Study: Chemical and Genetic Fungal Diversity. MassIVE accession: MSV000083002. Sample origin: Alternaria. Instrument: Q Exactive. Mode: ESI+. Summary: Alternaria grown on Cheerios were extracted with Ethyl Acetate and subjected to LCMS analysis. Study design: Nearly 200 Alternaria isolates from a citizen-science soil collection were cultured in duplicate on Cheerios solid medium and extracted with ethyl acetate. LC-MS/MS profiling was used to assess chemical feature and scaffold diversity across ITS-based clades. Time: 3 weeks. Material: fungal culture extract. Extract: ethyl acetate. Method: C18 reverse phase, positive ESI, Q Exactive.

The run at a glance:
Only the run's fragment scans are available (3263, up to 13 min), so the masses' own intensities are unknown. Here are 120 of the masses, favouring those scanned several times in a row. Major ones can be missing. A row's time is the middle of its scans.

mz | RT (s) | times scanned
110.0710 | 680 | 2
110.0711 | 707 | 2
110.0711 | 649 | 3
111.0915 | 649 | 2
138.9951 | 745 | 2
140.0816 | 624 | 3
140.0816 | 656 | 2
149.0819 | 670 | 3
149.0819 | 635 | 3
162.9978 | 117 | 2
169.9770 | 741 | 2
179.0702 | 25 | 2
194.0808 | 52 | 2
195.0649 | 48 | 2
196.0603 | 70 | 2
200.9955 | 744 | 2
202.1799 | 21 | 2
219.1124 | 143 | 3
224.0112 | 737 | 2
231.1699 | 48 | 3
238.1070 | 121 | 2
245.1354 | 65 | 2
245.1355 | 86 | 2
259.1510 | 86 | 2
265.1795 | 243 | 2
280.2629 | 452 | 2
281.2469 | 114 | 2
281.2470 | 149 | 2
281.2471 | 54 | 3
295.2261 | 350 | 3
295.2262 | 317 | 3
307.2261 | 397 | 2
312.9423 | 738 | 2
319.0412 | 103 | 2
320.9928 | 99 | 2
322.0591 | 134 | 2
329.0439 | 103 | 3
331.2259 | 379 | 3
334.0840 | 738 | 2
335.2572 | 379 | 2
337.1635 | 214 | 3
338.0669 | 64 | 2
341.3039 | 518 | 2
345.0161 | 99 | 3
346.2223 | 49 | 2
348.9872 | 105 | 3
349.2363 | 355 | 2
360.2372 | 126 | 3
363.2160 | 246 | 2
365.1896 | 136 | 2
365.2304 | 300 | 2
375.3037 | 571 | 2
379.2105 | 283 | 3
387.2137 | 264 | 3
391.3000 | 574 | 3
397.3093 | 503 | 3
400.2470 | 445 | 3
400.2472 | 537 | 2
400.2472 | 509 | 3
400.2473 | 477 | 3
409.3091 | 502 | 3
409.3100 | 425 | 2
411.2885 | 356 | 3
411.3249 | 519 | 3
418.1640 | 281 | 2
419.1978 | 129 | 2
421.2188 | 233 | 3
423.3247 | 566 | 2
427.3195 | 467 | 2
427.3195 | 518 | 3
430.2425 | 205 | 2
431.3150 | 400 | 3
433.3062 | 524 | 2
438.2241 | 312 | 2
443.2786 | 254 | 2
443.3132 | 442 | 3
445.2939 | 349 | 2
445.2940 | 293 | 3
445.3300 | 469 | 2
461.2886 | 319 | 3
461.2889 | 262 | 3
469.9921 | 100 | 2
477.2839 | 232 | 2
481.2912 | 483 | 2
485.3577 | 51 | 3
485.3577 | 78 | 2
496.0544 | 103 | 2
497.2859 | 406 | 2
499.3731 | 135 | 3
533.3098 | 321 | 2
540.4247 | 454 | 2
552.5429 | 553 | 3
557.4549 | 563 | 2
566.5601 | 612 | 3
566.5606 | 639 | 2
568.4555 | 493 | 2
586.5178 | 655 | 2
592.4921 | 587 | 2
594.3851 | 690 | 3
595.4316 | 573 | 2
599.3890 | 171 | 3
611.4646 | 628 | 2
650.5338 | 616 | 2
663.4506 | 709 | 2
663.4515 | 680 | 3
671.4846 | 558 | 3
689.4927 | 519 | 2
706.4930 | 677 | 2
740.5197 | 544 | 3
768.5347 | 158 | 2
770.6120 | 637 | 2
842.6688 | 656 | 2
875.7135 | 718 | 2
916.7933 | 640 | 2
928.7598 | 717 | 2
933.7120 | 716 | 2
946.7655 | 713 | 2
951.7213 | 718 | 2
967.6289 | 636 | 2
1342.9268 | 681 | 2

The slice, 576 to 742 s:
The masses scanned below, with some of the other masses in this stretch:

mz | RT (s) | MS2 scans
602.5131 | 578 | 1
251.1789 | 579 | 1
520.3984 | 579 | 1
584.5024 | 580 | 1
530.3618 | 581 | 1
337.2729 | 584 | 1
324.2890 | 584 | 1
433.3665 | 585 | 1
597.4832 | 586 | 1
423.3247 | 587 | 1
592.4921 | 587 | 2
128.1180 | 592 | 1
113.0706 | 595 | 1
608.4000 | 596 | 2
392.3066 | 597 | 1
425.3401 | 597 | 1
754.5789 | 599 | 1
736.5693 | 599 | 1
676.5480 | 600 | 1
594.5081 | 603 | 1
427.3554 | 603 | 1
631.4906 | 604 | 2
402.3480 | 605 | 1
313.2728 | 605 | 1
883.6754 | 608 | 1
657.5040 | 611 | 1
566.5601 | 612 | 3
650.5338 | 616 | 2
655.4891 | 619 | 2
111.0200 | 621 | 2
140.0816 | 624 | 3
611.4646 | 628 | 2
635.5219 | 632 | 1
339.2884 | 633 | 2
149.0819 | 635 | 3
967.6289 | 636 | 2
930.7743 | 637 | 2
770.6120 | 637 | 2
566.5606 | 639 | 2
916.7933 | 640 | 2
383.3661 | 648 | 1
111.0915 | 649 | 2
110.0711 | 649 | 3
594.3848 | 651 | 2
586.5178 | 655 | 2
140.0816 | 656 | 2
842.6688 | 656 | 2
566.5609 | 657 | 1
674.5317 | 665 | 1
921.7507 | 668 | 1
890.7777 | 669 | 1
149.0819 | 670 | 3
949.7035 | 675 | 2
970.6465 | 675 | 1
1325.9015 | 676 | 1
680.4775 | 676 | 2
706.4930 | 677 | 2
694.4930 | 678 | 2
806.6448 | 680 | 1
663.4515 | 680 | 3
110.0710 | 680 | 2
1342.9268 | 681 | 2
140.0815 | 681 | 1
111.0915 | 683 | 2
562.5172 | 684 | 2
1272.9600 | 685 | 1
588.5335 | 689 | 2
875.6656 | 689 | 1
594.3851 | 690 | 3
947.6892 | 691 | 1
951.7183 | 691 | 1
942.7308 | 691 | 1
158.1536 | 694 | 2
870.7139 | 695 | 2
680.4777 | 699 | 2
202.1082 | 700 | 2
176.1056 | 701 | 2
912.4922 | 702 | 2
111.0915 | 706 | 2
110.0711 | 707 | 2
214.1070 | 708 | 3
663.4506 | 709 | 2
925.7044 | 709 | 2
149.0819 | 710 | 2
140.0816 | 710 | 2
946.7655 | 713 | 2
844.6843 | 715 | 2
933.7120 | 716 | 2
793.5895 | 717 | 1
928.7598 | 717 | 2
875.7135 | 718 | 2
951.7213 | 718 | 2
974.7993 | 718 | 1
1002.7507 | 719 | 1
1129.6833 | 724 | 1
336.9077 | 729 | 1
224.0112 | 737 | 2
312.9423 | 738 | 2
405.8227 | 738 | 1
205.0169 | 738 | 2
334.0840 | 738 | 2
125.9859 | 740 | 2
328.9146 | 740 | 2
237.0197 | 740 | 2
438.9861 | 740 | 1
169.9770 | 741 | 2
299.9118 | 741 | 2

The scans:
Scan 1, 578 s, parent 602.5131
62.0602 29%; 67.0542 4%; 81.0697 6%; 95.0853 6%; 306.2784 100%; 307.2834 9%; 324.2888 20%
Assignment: Ion formula probably C38H68NO4+. Confidence 0.85.
Annotated peaks:
- 324.2888: C20H38NO2+
- 306.2784: C20H36NO+
- 95.0853: C7H11+
- 81.0697: C6H9+
- 67.0542: C5H7+
- 62.0602: C2H8NO+

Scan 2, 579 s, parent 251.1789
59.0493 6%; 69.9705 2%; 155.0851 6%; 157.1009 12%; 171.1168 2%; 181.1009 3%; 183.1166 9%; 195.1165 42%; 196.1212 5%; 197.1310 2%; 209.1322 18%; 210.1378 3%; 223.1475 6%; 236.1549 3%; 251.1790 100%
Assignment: Ion formula C19H23+; adduct and structure open. Confidence 0.99.
Annotated peaks:
- 251.1790: C19H23+ precursor
- 223.1475: C17H19+ loss of C2H4
- 209.1322: C16H17+ loss of C3H6
- 195.1165: C15H15+ loss of C4H8
- 183.1166: C14H15+ loss of C5H8
- 181.1009: C14H13+ loss of C5H10
- 171.1168: C13H15+ loss of C6H8
- 157.1009: C12H13+ loss of C7H10
- 155.0851: C12H11+ loss of C7H12

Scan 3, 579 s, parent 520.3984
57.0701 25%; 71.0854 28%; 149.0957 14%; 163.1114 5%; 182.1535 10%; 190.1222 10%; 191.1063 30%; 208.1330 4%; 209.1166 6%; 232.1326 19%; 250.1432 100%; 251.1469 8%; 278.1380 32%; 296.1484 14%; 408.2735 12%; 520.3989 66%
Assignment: Ion formula probably C31H54NO5+. Confidence 0.53.
Annotated peaks:
- 520.3989: C31H54NO5+ precursor
- 408.2735: C23H38NO5+ loss of C8H16
- 296.1484: C15H22NO5+
- 278.1380: C15H20NO4+
- 250.1432: C14H20NO3+
- 232.1326: C14H18NO2+
- 209.1166: C12H17O3+
- 208.1330: C12H18NO2+
- 191.1063: C12H15O2+
- 190.1222: C12H16NO+
- 182.1535: C11H20NO+
- 163.1114: C11H15O+
- 149.0957: C10H13O+
- 71.0854: C5H11+
- 57.0701: C4H9+

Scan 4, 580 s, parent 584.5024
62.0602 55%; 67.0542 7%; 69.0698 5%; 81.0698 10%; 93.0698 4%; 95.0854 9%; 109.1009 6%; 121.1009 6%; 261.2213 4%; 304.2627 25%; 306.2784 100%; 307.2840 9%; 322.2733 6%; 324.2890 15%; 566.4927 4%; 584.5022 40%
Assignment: Ion C38H66NO3+, likely [M+H]+ of C38H65NO3; structure open. Confidence 0.71.
Candidates for C38H65NO3 [M+H]+, with the chance of each:
- 0.10 CCC=CCC=CCC=CCCCCCCCC(=O)OCCNC(=O)CCCCCCCC=CCC=CCCCCC (in silico)
- 0.05 CCC=CCC=CCC=CCCCCCCCC(=O)N(CCO)C(=O)CCCCCCCC=CCC=CCCCCC (in silico)
- 0.85 other
Annotated peaks:
- 584.5022: C38H66NO3+ precursor
- 566.4927: C38H64NO2+ loss of H2O
- 324.2890: C20H38NO2+
- 322.2733: C20H36NO2+
- 306.2784: C20H36NO+
- 304.2627: C20H34NO+
- 261.2213: C18H29O+
- 109.1009: C8H13+
- 95.0854: C7H11+
- 93.0698: C7H9+
- 81.0698: C6H9+
- 69.0698: C5H9+
- 67.0542: C5H7+
- 62.0602: C2H8NO+

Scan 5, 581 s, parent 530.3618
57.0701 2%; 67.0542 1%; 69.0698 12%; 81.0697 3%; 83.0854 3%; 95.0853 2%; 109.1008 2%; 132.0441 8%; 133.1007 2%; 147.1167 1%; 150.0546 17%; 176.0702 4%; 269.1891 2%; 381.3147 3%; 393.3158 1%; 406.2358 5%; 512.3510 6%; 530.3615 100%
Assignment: Precursor ion composition C35H48NO3+; no structure assigned.
Annotated peaks:
- 530.3615: C35H48NO3+ precursor
- 512.3510: C35H46NO2+ loss of H2O
- 406.2358: C26H32NO3+ loss of C9H16
- 381.3147: C27H41O+ loss of C8H7NO2
- 269.1891: C19H25O+
- 176.0702: C10H10NO2+
- 150.0546: C8H8NO2+
- 147.1167: C11H15+
- 133.1007: C10H13+
- 132.0441: C8H6NO+
- 109.1008: C8H13+
- 95.0853: C7H11+
- 83.0854: C6H11+
- 81.0697: C6H9+
- 69.0698: C5H9+
- 67.0542: C5H7+
- 57.0701: C4H9+

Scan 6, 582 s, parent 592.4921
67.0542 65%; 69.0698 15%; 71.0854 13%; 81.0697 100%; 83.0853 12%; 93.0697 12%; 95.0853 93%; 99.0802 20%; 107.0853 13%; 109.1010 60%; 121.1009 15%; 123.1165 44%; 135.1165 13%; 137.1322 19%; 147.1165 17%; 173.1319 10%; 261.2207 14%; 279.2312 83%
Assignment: Ion C36H66NO5+, likely [M+NH4]+ of C36H62O5; structure open. Confidence 0.89.
Annotated peaks:
- 279.2312: C18H31O2+
- 261.2207: C18H29O+
- 173.1319: C13H17+
- 147.1165: C11H15+
- 137.1322: C10H17+
- 135.1165: C10H15+
- 123.1165: C9H15+
- 109.1010: C8H13+
- 107.0853: C8H11+
- 99.0802: C6H11O+
- 95.0853: C7H11+
- 93.0697: C7H9+
- 83.0853: C6H11+
- 81.0697: C6H9+
- 71.0854: C5H11+
- 69.0698: C5H9+
- 67.0542: C5H7+

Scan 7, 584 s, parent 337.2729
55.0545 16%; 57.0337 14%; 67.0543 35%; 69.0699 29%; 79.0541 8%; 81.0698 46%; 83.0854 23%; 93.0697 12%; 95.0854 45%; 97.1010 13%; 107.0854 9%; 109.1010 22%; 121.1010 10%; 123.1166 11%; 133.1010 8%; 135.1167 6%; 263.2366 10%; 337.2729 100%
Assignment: Ion formula C21H37O3+; adduct and structure open. Confidence 1.00.
Annotated peaks:
- 337.2729: C21H37O3+ precursor
- 263.2366: C18H31O+ loss of C3H6O2
- 135.1167: C10H15+
- 133.1010: C10H13+
- 123.1166: C9H15+
- 109.1010: C8H13+
- 107.0854: C8H11+
- 97.1010: C7H13+
- 95.0854: C7H11+
- 93.0697: C7H9+
- 83.0854: C6H11+
- 81.0698: C6H9+
- 79.0541: C6H7+
- 69.0699: C5H9+
- 67.0543: C5H7+
- 57.0337: C3H5O+
- 55.0545: C4H7+

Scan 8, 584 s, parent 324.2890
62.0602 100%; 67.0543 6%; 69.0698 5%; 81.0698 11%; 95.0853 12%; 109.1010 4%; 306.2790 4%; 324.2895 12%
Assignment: [M+H]+ of NAE 18:2, C20H37NO2. Confidence 0.99.
Annotated peaks:
- 324.2895: C20H38NO2+ precursor
- 306.2790: C20H36NO+ loss of H2O
- 109.1010: C8H13+
- 95.0853: C7H11+
- 81.0698: C6H9+
- 69.0698: C5H9+
- 67.0543: C5H7+
- 62.0602: C2H8NO+

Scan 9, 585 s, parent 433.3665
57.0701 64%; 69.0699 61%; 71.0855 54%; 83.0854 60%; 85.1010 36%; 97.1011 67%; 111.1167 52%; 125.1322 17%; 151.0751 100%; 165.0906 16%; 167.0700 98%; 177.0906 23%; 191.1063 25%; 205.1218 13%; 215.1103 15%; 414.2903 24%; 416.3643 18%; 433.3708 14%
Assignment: Ion formula probably C28H49O3+. Confidence 0.78.
Annotated peaks:
- 433.3708: C28H49O3+ precursor
- 416.3643: C28H48O2+•
- 205.1218: C13H17O2+
- 191.1063: C12H15O2+
- 177.0906: C11H13O2+
- 167.0700: C9H11O3+
- 165.0906: C10H13O2+
- 151.0751: C9H11O2+
- 125.1322: C9H17+
- 111.1167: C8H15+
- 97.1011: C7H13+
- 85.1010: C6H13+
- 83.0854: C6H11+
- 71.0855: C5H11+
- 69.0699: C5H9+
- 57.0701: C4H9+

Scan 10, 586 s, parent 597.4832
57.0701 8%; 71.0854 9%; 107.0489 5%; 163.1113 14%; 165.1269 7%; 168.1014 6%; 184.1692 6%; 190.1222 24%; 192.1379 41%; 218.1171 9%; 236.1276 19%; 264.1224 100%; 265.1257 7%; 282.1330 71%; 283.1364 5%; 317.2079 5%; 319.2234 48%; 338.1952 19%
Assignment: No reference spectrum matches. No formula scored well. Low-mass fragments fit 165.1269 C11H17O+, 163.1113 C11H15O+, 71.0854 C5H11+, 57.0701 C4H9+.

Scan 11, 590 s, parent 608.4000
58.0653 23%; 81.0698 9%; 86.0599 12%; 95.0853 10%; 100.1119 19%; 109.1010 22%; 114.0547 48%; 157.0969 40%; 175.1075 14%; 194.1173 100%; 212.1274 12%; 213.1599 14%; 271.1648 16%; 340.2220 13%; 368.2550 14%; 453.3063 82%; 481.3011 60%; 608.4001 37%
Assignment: Level 3: related to the [M+H]+ ion of 3-L-Valinedestruxin B, CCC(C)C1NC(=O)C2CCCN2C(=O)C(CC(C)C)OC(=O)CCNC(=O)C(C)N(C)C(=O)C(C(C)C)NC1=O, with +C2H4 (+28.0313 Da). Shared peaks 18, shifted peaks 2. That gives C31H53N5O7 ([M+H]+). The scaffold is a hypothesis.
Annotated peaks:
- 608.4001: C31H54N5O7+ precursor
- 481.3011: C24H41N4O6+ loss of C7H13NO
- 453.3063: C23H41N4O5+ loss of C8H13NO2
- 340.2220: C17H30N3O4+
- 271.1648: C13H23N2O4+
- 213.1599: C11H21N2O2+
- 212.1274: C11H18NO3+
- 194.1173: C11H16NO2+
- 175.1075: C7H15N2O3+
- 157.0969: C7H13N2O2+
- 114.0547: C5H8NO2+
- 86.0599: C4H8NO+
- 58.0653: C3H8N+

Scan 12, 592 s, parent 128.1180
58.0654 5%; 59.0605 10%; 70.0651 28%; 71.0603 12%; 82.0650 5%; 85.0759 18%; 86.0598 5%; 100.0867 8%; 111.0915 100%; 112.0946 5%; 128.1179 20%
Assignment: Ion formula C6H14N3+; adduct and structure open. Confidence 1.00.
Candidates for C6H13N3 [M+H]+, with the chance of each:
- 0.10 2-(2-methyl-4,5-dihydroimidazol-1-yl)ethanamine, CC1=NCCN1CCN
- 0.90 other
Annotated peaks:
- 128.1179: C6H14N3+ precursor
- 111.0915: C6H11N2+ loss of NH3
- 100.0867: C4H10N3+ loss of C2H4
- 85.0759: C4H9N2+ loss of C2H5N
- 82.0650: C5H8N+ loss of CH6N2
- 71.0603: C3H7N2+ loss of C3H7N
- 70.0651: C4H8N+ loss of C2H6N2
- 59.0605: C2H7N2+ loss of C4H7N
- 58.0654: C3H8N+ loss of C3H6N2

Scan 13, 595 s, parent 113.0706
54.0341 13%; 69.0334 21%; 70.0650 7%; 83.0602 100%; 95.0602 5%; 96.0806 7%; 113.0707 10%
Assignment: Ion formula C5H9N2O+; adduct and structure open. Confidence 1.00.
Annotated peaks:
- 113.0707: C5H9N2O+ precursor
- 95.0602: C5H7N2+ loss of H2O
- 83.0602: C4H7N2+ loss of CH2O
- 70.0650: C4H8N+ loss of HNCO
- 69.0334: C4H5O+ loss of CH4N2
- 54.0341: C3H4N+ loss of C2H5NO

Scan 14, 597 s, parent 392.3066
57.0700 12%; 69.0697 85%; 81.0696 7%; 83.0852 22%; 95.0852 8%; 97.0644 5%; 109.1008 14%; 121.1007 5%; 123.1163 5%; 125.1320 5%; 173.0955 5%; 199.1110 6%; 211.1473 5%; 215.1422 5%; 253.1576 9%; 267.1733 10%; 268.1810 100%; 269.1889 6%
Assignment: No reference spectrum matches. No formula scored well. Low-mass fragments fit 109.1008 C8H13+, 95.0852 C7H11+, 83.0852 C6H11+, 81.0696 C6H9+, 69.0697 C5H9+, 57.0700 C4H9+.

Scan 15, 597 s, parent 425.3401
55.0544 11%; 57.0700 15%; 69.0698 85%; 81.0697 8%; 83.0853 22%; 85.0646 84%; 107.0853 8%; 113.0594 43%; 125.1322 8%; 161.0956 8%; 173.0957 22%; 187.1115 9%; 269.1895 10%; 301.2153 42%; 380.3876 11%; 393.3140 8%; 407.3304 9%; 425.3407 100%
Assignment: Ion C29H45O2+, likely [M+H]+ of C29H44O2; structure open. Confidence 0.81.
Annotated peaks:
- 425.3407: C29H45O2+ precursor
- 407.3304: C29H43O+ loss of H2O
- 393.3140: C28H41O+ loss of CH4O
- 301.2153: C20H29O2+ loss of C9H16
- 269.1895: C19H25O+ loss of C10H20O
- 187.1115: C13H15O+
- 173.0957: C12H13O+
- 161.0956: C11H13O+
- 125.1322: C9H17+
- 113.0594: C6H9O2+
- 107.0853: C8H11+
- 85.0646: C5H9O+
- 83.0853: C6H11+
- 81.0697: C6H9+
- 69.0698: C5H9+
- 57.0700: C4H9+
- 55.0544: C4H7+

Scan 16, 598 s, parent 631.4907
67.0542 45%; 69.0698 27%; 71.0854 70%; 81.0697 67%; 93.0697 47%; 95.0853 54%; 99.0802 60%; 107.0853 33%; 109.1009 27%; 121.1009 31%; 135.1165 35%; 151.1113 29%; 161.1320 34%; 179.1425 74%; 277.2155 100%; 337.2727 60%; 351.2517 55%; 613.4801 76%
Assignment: Ion formula C39H67O6+; adduct and structure open. Confidence 0.97.
Annotated peaks:
- 613.4801: C39H65O5+ loss of H2O
- 351.2517: C21H35O4+
- 337.2727: C21H37O3+
- 277.2155: C18H29O2+
- 179.1425: C12H19O+
- 161.1320: C12H17+
- 151.1113: C10H15O+
- 135.1165: C10H15+
- 109.1009: C8H13+
- 107.0853: C8H11+
- 99.0802: C6H11O+
- 95.0853: C7H11+
- 93.0697: C7H9+
- 81.0697: C6H9+
- 71.0854: C5H11+
- 69.0698: C5H9+
- 67.0542: C5H7+

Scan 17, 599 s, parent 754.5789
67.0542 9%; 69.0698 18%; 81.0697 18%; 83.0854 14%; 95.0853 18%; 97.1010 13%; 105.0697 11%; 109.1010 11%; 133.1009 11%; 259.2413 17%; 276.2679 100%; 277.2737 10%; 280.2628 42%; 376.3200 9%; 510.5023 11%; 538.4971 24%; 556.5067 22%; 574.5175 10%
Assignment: Ion C43H80NO9+, likely [M+H]+ of C43H79NO9; structure open. Confidence 0.91.
Annotated peaks:
- 574.5175: C37H68NO3+ loss of C6H12O6
- 556.5067: C37H66NO2+ loss of C6H14O7
- 510.5023: C36H64N+
- 376.3200: C24H42NO2+
- 280.2628: C18H34NO+
- 276.2679: C19H34N+
- 259.2413: C19H31+
- 133.1009: C10H13+
- 109.1010: C8H13+
- 105.0697: C8H9+
- 97.1010: C7H13+
- 95.0853: C7H11+
- 83.0854: C6H11+
- 81.0697: C6H9+
- 69.0698: C5H9+
- 67.0542: C5H7+

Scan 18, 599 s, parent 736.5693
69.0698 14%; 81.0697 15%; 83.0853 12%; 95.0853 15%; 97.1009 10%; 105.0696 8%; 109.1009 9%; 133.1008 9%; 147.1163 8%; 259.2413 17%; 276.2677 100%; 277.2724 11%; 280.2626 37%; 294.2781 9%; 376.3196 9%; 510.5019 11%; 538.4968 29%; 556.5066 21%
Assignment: Comes out with scan 17, and the two masses fit one molecule, C43H79NO9, as [M+H]+ there and [M+H-H2O]+ here. The ion is then C43H78NO8+.
Annotated peaks:
- 556.5066: C37H66NO2+ loss of C6H12O6
- 538.4968: C37H64NO+ loss of C6H14O7
- 510.5019: C36H64N+
- 376.3196: C24H42NO2+
- 294.2781: C19H36NO+
- 280.2626: C18H34NO+
- 276.2677: C19H34N+
- 259.2413: C19H31+
- 147.1163: C11H15+
- 133.1008: C10H13+
- 109.1009: C8H13+
- 105.0696: C8H9+
- 97.1009: C7H13+
- 95.0853: C7H11+
- 83.0853: C6H11+
- 81.0697: C6H9+
- 69.0698: C5H9+

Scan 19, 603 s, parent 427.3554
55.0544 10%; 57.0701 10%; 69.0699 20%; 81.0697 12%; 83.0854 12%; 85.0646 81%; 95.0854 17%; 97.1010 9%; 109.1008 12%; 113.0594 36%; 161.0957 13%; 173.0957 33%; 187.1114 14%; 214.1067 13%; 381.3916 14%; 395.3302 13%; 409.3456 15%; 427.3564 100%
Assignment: Ion formula C29H47O2+; adduct and structure open. Confidence 0.98.
Annotated peaks:
- 427.3564: C29H47O2+ precursor
- 409.3456: C29H45O+ loss of H2O
- 395.3302: C28H43O+ loss of CH4O
- 187.1114: C13H15O+
- 173.0957: C12H13O+
- 161.0957: C11H13O+
- 113.0594: C6H9O2+
- 109.1008: C8H13+
- 97.1010: C7H13+
- 95.0854: C7H11+
- 85.0646: C5H9O+
- 83.0854: C6H11+
- 81.0697: C6H9+
- 69.0699: C5H9+
- 57.0701: C4H9+
- 55.0544: C4H7+

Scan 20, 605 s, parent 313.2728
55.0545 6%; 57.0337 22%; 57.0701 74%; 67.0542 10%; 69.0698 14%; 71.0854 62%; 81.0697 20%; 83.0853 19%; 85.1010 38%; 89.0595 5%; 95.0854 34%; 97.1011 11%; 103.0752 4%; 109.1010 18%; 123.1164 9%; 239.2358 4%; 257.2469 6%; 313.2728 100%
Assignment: Ion formula C19H37O3+; adduct and structure open. Confidence 1.00. Class: Glycerolipids.
Annotated peaks:
- 313.2728: C19H37O3+ precursor
- 257.2469: C16H33O2+ loss of C3H4O
- 239.2358: C16H31O+ loss of C3H6O2
- 123.1164: C9H15+ loss of C10H22O3
- 109.1010: C8H13+
- 103.0752: C5H11O2+
- 97.1011: C7H13+
- 95.0854: C7H11+
- 85.1010: C6H13+
- 83.0853: C6H11+
- 81.0697: C6H9+
- 71.0854: C5H11+
- 69.0698: C5H9+
- 67.0542: C5H7+
- 57.0701: C4H9+
- 57.0337: C3H5O+
- 55.0545: C4H7+

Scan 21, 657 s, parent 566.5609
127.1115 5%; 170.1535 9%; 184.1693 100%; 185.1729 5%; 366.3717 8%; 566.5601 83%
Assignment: Ion C35H72N3O2+, likely [M+H]+ of C35H71N3O2; structure open. Confidence 0.88.
Candidates for C35H71N3O2 [M+H]+, with the chance of each:
- 0.14 CCCCCCCCCCCCCCCCCCCC(=O)NCCCCNCCCNC(=O)CCCCCCC (in silico)
- 0.86 other
Annotated peaks:
- 566.5601: C35H72N3O2+ precursor
- 366.3717: C24H48NO+
- 184.1693: C11H22NO+
- 170.1535: C10H20NO+
- 127.1115: C8H15O+

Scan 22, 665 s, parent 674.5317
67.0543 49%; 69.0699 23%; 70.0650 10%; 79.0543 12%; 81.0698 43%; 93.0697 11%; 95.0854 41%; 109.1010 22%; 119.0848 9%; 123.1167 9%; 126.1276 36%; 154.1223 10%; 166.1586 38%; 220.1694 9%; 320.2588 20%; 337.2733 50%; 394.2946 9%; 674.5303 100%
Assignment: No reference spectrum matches. Candidate ion formulas, none certain: C41H72NO6+, score 0.24. Low-mass fragments fit 166.1586 C11H20N+, 154.1223 C9H16NO+, 126.1276 C8H16N+, 123.1167 C9H15+, 119.0848 C9H11+, 109.1010 C8H13+, 95.0854 C7H11+, 93.0697 C7H9+, 81.0698 C6H9+, 79.0543 C6H7+, 70.0650 C4H8N+, 69.0699 C5H9+, 67.0543 C5H7+. Often a marker: 70.0650 (proline immonium); isomers are possible.

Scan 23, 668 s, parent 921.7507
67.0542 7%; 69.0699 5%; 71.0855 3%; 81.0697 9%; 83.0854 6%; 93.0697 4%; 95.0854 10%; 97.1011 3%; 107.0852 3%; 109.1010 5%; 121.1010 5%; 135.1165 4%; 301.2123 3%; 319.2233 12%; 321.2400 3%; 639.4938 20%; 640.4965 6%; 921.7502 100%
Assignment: Ion formula probably C57H102NaO7+.
Annotated peaks:
- 921.7502: C57H102NaO7+ precursor
- 639.4938: C39H68NaO5+
- 321.2400: C18H34NaO3+
- 319.2233: C18H32NaO3+
- 301.2123: C18H30NaO2+
- 135.1165: C10H15+
- 109.1010: C8H13+
- 107.0852: C8H11+
- 97.1011: C7H13+
- 95.0854: C7H11+
- 93.0697: C7H9+
- 83.0854: C6H11+
- 81.0697: C6H9+
- 71.0855: C5H11+
- 69.0699: C5H9+
- 67.0542: C5H7+

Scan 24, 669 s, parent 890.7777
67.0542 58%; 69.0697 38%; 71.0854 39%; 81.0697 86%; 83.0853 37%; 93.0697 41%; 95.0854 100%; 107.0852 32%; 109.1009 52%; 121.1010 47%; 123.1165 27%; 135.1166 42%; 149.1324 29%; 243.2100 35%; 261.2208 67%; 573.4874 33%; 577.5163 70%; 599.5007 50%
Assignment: Ion formula probably C55H104NO7+.
Annotated peaks:
- 577.5163: C37H69O4+
- 573.4874: C37H65O4+
- 261.2208: C18H29O+
- 243.2100: C18H27+
- 149.1324: C11H17+
- 135.1166: C10H15+
- 123.1165: C9H15+
- 109.1009: C8H13+
- 107.0852: C8H11+
- 95.0854: C7H11+
- 93.0697: C7H9+
- 83.0853: C6H11+
- 81.0697: C6H9+
- 71.0854: C5H11+
- 69.0697: C5H9+
- 67.0542: C5H7+

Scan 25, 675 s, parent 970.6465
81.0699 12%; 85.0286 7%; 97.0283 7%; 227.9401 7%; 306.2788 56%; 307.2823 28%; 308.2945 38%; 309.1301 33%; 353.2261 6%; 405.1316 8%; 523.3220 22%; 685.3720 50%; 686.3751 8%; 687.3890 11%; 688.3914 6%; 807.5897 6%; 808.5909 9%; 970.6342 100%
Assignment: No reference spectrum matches. No formula scored well. Low-mass fragments fit 97.0283 C5H5O2+, 85.0286 C4H5O2+, 81.0699 C6H9+.

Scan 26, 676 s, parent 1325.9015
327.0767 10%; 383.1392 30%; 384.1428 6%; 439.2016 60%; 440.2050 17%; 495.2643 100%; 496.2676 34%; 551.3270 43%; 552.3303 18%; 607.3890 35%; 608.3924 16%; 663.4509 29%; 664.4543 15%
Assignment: Ion formula probably C84H127O8P2+. Another ion of the same compound would help confirm this.

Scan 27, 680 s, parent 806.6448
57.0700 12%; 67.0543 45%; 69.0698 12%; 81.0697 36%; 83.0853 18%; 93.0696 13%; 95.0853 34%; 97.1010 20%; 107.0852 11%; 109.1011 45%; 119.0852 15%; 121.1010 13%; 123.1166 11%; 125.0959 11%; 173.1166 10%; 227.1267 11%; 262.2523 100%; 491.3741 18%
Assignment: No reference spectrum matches. No formula scored well. Low-mass fragments fit 173.1166 C9H17O3+, 125.0959 C8H13O+, 123.1166 C9H15+, 119.0852 C9H11+, 109.1011 C8H13+, 107.0852 C8H11+, 97.1010 C7H13+, 95.0853 C7H11+, 93.0696 C7H9+, 83.0853 C6H11+, 81.0697 C6H9+, 69.0698 C5H9+, 67.0543 C5H7+, 57.0700 C4H9+.

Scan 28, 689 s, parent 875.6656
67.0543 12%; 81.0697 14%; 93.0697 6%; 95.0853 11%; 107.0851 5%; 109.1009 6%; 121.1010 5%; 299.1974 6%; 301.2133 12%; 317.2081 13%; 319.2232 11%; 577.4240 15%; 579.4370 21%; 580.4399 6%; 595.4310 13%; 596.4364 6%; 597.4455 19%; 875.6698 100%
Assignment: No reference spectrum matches. No formula scored well. Low-mass fragments fit 109.1009 C8H13+, 107.0851 C8H11+, 95.0853 C7H11+, 93.0697 C7H9+, 81.0697 C6H9+, 67.0543 C5H7+.

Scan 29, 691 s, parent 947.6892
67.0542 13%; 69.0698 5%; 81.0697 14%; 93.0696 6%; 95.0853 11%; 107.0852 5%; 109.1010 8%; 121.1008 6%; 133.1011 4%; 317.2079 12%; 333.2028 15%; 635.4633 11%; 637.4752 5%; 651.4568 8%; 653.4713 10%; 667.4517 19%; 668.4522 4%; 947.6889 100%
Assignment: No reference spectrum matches. No formula scored well. Low-mass fragments fit 133.1011 C10H13+, 109.1010 C8H13+, 107.0852 C8H11+, 95.0853 C7H11+, 93.0696 C7H9+, 81.0697 C6H9+, 69.0698 C5H9+, 67.0542 C5H7+.

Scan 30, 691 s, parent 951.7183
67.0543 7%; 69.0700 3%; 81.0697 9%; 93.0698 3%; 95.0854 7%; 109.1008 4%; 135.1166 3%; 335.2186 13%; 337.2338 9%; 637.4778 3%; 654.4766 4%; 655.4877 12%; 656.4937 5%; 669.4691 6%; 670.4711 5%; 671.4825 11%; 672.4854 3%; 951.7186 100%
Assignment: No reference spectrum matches. No formula scored well. Low-mass fragments fit 135.1166 C10H15+, 109.1008 C8H13+, 95.0854 C7H11+, 93.0698 C7H9+, 81.0697 C6H9+, 69.0700 C5H9+, 67.0543 C5H7+.

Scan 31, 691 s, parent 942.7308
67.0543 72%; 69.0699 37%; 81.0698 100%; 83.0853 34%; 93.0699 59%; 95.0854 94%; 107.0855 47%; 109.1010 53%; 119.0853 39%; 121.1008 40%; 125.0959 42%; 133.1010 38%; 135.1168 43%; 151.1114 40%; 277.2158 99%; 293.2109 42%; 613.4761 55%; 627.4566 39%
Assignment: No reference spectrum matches. No formula scored well. Low-mass fragments fit 151.1114 C10H15O+, 135.1168 C10H15+, 133.1010 C10H13+, 125.0959 C8H13O+, 119.0853 C9H11+, 109.1010 C8H13+, 107.0855 C8H11+, 95.0854 C7H11+, 93.0699 C7H9+, 83.0853 C6H11+, 81.0698 C6H9+, 69.0699 C5H9+, 67.0543 C5H7+.

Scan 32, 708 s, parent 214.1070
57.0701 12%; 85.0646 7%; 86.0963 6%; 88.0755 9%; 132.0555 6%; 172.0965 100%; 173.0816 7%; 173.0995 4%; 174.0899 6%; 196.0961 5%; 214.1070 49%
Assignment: Ion C10H16NO4+, likely [M+H]+ of C10H15NO4; structure open. Confidence 0.72.
Annotated peaks:
- 214.1070: C10H16NO4+ precursor
- 196.0961: C10H14NO3+ loss of H2O
- 172.0965: C8H14NO3+ loss of C2H2O
- 88.0755: C4H10NO+ loss of C6H6O3
- 86.0963: C5H12N+ loss of C5H4O4
- 85.0646: C5H9O+ loss of C5H7NO3
- 57.0701: C4H9+ loss of C6H7NO4

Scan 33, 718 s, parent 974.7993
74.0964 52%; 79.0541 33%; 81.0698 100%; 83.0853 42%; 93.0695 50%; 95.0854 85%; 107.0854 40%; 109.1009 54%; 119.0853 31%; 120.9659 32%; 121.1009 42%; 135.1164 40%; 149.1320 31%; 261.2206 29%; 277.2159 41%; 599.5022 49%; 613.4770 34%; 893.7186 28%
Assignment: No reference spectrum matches. No formula scored well. Low-mass fragments fit 149.1320 C11H17+, 135.1164 C10H15+, 119.0853 C9H11+, 109.1009 C8H13+, 107.0854 C8H11+, 95.0854 C7H11+, 93.0695 C7H9+, 83.0853 C6H11+, 81.0698 C6H9+, 79.0541 C6H7+, 74.0964 C4H12N+.

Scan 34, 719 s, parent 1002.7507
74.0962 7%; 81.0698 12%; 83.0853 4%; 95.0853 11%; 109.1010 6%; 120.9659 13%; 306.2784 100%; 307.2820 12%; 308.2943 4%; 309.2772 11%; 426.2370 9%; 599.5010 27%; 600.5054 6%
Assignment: Ion formula probably C59H105NO9P+. Another ion of the same compound would help confirm this. Confidence 0.68.
Annotated peaks:
- 599.5010: C39H67O4+
- 309.2772: C20H37O2+
- 308.2943: C20H38NO+
- 306.2784: C20H36NO+
- 109.1010: C8H13+
- 95.0853: C7H11+
- 83.0853: C6H11+
- 81.0698: C6H9+
- 74.0962: C4H12N+

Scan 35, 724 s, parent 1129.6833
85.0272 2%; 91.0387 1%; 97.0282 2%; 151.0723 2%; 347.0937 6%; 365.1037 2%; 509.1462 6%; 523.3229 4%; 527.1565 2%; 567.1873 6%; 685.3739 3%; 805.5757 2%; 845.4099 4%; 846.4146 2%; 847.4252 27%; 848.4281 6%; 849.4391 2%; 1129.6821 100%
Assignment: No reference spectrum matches. No formula scored well. Low-mass fragments fit 97.0282 C5H5O2+, 91.0387 C3H7O3+.

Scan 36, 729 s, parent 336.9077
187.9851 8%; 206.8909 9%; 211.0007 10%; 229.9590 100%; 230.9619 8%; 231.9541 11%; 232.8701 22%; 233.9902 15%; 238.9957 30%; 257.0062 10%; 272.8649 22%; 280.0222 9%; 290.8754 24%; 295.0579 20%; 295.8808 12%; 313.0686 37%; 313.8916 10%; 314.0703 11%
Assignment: Reads as inorganic or metal-containing ion. Confidence 0.80.

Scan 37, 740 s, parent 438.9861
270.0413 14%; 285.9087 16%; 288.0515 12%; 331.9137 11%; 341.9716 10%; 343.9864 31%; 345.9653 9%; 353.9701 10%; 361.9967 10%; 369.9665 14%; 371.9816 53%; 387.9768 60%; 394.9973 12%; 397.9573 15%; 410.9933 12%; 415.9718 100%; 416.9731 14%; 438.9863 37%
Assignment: Reads as inorganic or metal-containing ion. Confidence 0.80.

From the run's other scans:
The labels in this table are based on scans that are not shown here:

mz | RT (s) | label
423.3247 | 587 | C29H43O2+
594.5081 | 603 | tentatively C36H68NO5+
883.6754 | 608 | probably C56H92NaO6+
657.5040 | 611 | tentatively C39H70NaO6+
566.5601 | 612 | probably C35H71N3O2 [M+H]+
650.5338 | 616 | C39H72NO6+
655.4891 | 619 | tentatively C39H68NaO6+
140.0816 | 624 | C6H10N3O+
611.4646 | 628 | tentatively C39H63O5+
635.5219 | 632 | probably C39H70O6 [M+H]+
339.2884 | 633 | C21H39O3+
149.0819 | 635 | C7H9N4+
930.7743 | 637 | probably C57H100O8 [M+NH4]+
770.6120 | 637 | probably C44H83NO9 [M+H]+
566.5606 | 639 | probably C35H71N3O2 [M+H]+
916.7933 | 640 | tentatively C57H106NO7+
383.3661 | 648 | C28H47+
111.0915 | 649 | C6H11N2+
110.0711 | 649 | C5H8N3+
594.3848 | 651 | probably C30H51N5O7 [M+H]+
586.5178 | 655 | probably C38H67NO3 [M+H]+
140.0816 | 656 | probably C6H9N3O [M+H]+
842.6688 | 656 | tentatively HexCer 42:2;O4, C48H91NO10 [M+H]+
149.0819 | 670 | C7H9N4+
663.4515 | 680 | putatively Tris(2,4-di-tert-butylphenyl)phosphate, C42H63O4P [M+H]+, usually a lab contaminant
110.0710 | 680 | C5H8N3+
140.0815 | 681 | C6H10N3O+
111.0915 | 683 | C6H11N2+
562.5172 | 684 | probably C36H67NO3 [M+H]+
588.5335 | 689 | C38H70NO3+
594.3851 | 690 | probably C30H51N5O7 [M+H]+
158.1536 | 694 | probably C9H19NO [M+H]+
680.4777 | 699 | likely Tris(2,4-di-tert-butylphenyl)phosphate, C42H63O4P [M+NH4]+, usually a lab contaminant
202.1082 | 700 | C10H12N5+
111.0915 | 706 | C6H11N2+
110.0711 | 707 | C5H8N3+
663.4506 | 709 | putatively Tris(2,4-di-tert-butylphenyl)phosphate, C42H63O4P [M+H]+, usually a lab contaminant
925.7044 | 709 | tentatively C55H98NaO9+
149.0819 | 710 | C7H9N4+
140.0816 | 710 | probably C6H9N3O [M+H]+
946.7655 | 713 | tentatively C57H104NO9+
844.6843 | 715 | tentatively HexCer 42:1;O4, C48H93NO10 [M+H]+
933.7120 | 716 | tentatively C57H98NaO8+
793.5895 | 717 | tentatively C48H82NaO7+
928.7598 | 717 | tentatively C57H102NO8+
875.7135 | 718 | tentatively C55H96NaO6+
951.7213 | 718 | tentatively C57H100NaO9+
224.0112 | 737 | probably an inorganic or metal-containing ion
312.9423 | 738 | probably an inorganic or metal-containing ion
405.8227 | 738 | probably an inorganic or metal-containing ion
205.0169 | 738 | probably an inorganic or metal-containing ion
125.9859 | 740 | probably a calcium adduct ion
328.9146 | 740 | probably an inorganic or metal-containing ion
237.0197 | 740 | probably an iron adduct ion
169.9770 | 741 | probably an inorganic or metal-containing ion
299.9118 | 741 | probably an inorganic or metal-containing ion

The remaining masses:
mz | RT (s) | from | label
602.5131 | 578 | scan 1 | tentatively C38H68NO4+
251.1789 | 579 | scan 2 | C19H23+
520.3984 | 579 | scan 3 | tentatively C31H54NO5+
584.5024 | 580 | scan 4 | probably C38H65NO3 [M+H]+
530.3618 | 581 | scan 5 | C35H48NO3+
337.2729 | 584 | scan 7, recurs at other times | C21H37O3+ (perhaps background, or a peak's tail)
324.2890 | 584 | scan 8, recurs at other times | NAE 18:2, C20H37NO2 [M+H]+ (perhaps background, or a peak's tail)
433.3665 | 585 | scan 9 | tentatively C28H49O3+
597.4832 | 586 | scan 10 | not assigned
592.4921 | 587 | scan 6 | probably C36H62O5 [M+NH4]+
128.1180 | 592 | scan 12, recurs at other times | C6H14N3+ (perhaps background, or a peak's tail)
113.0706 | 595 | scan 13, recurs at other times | C5H9N2O+ (perhaps background, or a peak's tail)
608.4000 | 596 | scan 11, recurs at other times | probably C31H53N5O7 [M+H]+ (perhaps background, or a peak's tail)
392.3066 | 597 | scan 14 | not assigned
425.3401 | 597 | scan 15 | probably C29H44O2 [M+H]+
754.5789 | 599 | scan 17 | probably C43H79NO9 [M+H]+
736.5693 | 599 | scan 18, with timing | probably [M+H-H2O]+ of the molecule that gives 754.5789 (C43H79NO9)
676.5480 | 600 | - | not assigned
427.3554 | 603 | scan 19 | C29H47O2+
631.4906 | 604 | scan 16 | C39H67O6+
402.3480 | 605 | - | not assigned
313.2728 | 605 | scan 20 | C19H37O3+
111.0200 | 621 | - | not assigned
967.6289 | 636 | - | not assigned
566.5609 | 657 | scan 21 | probably C35H71N3O2 [M+H]+
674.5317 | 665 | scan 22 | not assigned
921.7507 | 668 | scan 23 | tentatively C57H102NaO7+
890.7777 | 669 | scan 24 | tentatively C55H104NO7+
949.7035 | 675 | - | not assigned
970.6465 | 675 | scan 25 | not assigned
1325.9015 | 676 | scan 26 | tentatively C84H127O8P2+
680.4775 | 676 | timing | probably [M+NH4]+ of the molecule that gives 663.4515 (putatively Tris(2,4-di-tert-butylphenyl)phosphate), usually a lab contaminant
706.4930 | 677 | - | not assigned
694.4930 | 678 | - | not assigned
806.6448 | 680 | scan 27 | not assigned
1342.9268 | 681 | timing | probably [2M+NH4]+ of the molecule that gives 663.4515 (putatively Tris(2,4-di-tert-butylphenyl)phosphate), usually a lab contaminant
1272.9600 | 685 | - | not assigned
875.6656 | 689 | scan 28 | not assigned
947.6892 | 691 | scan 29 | not assigned
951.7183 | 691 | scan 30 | not assigned
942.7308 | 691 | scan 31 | not assigned
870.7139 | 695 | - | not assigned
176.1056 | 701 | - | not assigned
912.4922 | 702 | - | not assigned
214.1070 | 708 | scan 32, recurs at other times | probably C10H15NO4 [M+H]+ (perhaps background, or a peak's tail)
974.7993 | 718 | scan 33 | not assigned
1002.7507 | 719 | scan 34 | tentatively C59H105NO9P+
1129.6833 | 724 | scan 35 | not assigned
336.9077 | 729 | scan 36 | probably an inorganic or metal-containing ion
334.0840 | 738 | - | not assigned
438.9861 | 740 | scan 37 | probably an inorganic or metal-containing ion

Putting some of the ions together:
- At 599 s, 2 masses probably come from one molecule, C43H79NO9: 754.5789 [M+H]+ and 736.5693 [M+H-H2O]+.
- At 680 s, 3 masses probably come from one molecule, putatively Tris(2,4-di-tert-butylphenyl)phosphate (C42H63O4P), usually a lab contaminant: 663.4515 [M+H]+, 680.4775 [M+NH4]+ and 1342.9268 [2M+NH4]+.